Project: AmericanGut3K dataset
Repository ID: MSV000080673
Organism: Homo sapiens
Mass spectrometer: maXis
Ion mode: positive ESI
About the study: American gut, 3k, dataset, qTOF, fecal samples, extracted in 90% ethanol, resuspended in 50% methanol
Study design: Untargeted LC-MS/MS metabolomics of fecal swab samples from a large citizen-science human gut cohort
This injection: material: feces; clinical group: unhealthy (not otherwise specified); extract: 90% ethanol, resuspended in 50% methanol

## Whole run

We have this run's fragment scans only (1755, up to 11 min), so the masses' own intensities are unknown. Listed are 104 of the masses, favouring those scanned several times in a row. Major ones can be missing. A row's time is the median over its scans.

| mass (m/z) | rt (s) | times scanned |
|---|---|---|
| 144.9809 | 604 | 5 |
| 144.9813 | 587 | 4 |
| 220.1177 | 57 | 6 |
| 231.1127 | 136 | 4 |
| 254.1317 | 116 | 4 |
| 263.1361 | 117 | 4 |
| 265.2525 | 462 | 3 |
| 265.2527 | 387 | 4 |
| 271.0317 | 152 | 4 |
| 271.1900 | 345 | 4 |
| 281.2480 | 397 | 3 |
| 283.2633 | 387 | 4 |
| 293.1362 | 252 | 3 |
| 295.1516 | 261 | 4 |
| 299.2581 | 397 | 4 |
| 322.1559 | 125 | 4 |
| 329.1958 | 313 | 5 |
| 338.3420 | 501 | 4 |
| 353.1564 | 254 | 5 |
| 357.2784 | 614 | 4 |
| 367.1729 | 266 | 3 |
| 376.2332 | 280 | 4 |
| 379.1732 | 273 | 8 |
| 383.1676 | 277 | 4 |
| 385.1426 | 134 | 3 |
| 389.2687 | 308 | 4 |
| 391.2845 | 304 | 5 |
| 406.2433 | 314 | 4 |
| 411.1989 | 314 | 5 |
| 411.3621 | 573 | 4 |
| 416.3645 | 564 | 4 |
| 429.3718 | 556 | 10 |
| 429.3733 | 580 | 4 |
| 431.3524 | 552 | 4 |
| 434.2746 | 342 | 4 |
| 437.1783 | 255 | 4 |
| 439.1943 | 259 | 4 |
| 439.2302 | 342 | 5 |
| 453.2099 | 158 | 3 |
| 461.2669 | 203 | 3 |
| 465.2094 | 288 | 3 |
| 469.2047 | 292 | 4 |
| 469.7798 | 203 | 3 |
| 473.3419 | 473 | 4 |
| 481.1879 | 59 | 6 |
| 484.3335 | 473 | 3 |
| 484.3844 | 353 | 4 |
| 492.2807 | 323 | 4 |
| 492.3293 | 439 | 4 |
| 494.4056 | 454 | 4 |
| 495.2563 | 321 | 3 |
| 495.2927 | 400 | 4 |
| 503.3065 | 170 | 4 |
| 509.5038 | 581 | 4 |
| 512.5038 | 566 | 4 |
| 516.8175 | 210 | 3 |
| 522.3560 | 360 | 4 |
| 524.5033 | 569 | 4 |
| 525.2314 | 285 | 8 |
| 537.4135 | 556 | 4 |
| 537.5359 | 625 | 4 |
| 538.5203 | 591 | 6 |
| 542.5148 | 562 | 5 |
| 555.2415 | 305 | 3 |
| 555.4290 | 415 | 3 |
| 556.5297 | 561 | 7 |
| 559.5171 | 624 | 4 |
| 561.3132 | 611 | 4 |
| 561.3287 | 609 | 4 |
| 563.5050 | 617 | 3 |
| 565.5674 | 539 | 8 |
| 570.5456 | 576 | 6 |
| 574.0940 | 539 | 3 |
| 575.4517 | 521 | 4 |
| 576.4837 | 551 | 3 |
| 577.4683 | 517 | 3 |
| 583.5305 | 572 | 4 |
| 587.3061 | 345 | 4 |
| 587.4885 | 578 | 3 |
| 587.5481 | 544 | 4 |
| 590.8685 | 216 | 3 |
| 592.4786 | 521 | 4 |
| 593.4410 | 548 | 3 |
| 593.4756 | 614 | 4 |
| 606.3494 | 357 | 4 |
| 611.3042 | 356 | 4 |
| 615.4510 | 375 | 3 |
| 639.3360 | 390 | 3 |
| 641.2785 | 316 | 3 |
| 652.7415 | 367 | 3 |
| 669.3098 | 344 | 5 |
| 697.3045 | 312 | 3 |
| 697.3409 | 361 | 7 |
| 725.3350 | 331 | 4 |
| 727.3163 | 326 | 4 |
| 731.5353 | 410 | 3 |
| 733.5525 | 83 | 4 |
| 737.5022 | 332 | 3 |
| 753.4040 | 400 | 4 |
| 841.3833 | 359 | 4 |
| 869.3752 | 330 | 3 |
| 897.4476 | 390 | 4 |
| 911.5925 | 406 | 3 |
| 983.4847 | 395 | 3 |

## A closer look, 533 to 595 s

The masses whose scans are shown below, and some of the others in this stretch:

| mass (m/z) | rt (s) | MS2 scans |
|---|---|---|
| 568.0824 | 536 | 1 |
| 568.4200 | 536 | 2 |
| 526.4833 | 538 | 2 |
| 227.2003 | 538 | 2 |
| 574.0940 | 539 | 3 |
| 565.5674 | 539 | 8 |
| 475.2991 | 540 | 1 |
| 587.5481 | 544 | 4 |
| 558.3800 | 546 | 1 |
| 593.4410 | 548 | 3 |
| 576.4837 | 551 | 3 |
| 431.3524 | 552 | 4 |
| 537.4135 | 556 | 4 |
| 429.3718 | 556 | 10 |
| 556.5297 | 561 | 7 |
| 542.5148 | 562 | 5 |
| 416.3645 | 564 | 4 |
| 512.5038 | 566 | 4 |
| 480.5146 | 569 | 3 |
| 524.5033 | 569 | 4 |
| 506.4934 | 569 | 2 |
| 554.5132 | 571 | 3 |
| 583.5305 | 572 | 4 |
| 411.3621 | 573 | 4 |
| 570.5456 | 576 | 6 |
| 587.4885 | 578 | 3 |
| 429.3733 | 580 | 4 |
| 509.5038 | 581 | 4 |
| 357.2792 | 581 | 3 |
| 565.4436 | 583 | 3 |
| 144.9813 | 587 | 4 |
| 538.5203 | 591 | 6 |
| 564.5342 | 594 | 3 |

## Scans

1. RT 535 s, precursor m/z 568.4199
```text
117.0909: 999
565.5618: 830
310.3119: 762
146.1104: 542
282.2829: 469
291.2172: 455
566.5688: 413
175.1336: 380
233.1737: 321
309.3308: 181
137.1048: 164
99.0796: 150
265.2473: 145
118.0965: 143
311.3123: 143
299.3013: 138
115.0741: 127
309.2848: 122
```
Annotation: Best ion formula, uncertain: C32H58NO7+. A better scan would help confirm this.

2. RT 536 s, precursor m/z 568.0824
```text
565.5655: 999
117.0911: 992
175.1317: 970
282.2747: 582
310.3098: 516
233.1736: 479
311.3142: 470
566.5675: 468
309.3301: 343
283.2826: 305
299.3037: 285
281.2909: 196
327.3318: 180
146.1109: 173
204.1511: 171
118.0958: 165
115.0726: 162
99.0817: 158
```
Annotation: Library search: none. No confident formula. Fragments with one fitting formula: 117.0911 C6H13O2+.

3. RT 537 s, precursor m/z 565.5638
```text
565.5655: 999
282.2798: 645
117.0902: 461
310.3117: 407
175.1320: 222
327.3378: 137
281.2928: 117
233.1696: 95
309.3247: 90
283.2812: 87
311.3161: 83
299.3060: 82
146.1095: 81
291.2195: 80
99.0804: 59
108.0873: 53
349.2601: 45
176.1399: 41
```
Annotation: Best ion formula, uncertain: C36H73N2O2+. A better scan would help confirm this.

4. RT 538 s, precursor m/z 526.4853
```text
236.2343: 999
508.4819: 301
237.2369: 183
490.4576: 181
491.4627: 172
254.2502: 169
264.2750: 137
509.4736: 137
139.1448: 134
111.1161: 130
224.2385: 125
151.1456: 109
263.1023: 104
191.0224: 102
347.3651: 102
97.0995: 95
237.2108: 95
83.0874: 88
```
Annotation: The ion is C32H64NO4+. A better scan would help confirm this. Some main peaks are unassigned, so the spectrum may be mixed.

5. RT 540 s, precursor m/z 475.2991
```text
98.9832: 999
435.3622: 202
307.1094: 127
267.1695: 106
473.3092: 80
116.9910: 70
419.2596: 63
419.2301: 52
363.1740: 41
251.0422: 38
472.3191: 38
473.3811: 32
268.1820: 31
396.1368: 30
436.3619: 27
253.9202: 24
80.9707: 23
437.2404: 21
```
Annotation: Best ion formula, uncertain: C28H44O4P+. A better scan would help confirm this. Estimated probability 0.84.
Candidates for C28H43O4P [M+H]+, with the chance of each: CC(C)(C)CC(C)(C)c1ccc(OP(=O)(O)Oc2ccc(C(C)(C)CC(C)(C)C)cc2)cc1 (0.11); bis(2,4-ditert-butylphenyl) hydrogen phosphate, CC(C)(C)c1ccc(OP(=O)(O)Oc2ccc(C(C)(C)C)cc2C(C)(C)C)c(C(C)(C)C)c1 (0.04); none of these (0.85)
Annotated peaks: 419.2301 C24H36O4P+ loss of C4H8; 307.1094 C16H20O4P+; 267.1695 C12H28O4P+; 98.9832 H4O4P+

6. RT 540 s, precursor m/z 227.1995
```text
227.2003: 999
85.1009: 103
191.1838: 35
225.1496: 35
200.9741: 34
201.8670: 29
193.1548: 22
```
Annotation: The ion is C14H27O2+. A better scan would help confirm this.

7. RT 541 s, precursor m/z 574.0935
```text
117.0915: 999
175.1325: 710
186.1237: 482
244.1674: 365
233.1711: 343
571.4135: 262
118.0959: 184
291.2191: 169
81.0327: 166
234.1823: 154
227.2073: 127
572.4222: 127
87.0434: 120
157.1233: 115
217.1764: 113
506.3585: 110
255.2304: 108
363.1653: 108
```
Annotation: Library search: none. No confident formula. Fragments with one fitting formula: 117.0915 C6H13O2+, 87.0434 C4H7O2+.

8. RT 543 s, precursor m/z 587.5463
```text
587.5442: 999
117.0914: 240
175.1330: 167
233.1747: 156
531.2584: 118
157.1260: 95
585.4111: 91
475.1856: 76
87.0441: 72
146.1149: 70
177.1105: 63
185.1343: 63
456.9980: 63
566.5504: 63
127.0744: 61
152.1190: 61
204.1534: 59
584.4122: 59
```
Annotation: Best ion formula, uncertain: C36H72N2NaO2+. This ion alone may not settle the call.

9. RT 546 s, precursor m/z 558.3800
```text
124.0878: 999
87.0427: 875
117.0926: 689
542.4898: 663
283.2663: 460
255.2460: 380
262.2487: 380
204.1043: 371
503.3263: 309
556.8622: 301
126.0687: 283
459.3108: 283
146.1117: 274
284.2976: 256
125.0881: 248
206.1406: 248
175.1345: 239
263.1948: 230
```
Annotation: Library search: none. No confident formula. Fragments with one fitting formula: 87.0427 C4H7O2+.

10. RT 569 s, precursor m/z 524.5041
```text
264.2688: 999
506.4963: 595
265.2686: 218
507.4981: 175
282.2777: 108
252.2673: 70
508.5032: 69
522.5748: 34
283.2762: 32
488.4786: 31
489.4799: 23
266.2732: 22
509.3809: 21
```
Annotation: [M+H]+ of Cer 18:1;O2/15:0, C33H65NO3 (rule-based lipid annotation). Double-bond positions are not determined.
Annotated peaks: 282.2777 C18H36NO+; 264.2688 C18H34N+; 252.2673 C17H34N+

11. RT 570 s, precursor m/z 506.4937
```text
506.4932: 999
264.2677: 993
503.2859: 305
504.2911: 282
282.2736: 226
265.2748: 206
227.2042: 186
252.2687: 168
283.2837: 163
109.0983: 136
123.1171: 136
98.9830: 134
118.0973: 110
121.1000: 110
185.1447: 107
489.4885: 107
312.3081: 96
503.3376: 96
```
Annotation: Appears at about the same time as scan 10, and the two masses fit one molecule, C33H65NO3, as [M+H]+ there and [M+H-H2O]+ here. The ion is then C33H64NO2+.
Annotated peaks: 506.4932 C33H64NO2+ precursor; 264.2677 C18H34N+; 252.2687 C17H34N+; 123.1171 C9H15+; 121.1000 C9H13+

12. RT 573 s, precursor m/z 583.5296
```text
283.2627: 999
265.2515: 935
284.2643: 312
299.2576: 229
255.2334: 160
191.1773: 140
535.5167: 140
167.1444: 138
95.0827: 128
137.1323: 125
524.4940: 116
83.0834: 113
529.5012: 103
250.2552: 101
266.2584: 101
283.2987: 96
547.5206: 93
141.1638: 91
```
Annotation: The ion is C36H71O5+. Estimated probability 0.97. Likely class: Fatty Acyls.
Candidates for C36H70O5 [M+H]+, with the chance of each: 12-(7-hydroxyoctadecanoyloxy)octadecanoic acid, CCCCCCCCCCCC(O)CCCCCC(=O)OC(CCCCCC)CCCCCCCCCCC(=O)O (0.21); 12-(12-hydroxyoctadecanoyloxy)octadecanoic acid, CCCCCCC(O)CCCCCCCCCCC(=O)OC(CCCCCC)CCCCCCCCCCC(=O)O (0.11); 4-(12-hydroxyoctadecanoyloxy)octadecanoic acid, CCCCCCCCCCCCCCC(CCC(=O)O)OC(=O)CCCCCCCCCCC(O)CCCCCC (0.04); none of these (0.64)
Annotated peaks: 299.2576 C18H35O3+; 283.2987 C19H39O+; 283.2627 C18H35O2+; 265.2515 C18H33O+; 141.1638 C10H21+; 137.1323 C10H17+

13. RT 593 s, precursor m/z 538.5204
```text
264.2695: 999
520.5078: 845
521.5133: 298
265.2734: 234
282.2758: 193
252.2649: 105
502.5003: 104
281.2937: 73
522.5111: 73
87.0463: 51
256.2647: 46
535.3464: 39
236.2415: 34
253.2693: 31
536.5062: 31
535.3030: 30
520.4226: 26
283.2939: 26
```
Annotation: Lipid: Cer 18:1;O2/16:0 (C34H67NO3, [M+H]+).
Annotated peaks: 520.5078 C34H66NO2+ loss of H2O

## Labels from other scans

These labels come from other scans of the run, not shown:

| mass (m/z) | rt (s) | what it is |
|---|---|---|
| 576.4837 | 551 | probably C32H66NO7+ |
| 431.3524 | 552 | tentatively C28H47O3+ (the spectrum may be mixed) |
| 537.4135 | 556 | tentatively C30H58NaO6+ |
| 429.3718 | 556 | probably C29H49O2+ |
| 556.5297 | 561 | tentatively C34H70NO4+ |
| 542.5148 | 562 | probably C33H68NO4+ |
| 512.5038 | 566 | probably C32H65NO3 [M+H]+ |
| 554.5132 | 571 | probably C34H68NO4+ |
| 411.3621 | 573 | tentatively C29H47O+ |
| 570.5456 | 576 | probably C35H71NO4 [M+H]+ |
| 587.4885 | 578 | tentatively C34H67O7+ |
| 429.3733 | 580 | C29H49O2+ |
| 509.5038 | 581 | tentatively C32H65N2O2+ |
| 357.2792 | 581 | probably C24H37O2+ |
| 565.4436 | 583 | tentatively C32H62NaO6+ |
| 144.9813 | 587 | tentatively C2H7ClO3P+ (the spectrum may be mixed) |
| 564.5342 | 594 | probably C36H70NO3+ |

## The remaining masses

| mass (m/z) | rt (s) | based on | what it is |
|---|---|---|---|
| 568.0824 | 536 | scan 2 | no label |
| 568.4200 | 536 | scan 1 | tentatively C32H58NO7+ |
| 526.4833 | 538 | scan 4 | probably C32H64NO4+ (the spectrum may be mixed) |
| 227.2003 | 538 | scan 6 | probably C14H27O2+ |
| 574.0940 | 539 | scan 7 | no label |
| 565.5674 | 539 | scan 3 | tentatively C36H73N2O2+ |
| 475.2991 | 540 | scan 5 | tentatively C28H44O4P+ |
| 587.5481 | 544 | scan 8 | tentatively C36H72N2NaO2+ |
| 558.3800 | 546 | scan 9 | no label |
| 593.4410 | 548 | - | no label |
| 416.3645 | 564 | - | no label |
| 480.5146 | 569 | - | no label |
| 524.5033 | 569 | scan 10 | Cer 18:1;O2/15:0, C33H65NO3 [M+H]+ |
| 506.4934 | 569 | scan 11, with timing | probably [M+H-H2O]+ of the molecule that gives 524.5033 (Cer 18:1;O2/15:0) |
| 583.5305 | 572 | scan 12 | C36H71O5+ |
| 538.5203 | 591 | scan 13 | Cer 18:1;O2/16:0, C34H67NO3 [M+H]+ |

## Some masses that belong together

- At 569 s, 2 masses probably come from one molecule, Cer 18:1;O2/15:0 (C33H65NO3): 524.5033 [M+H]+ and 506.4934 [M+H-H2O]+.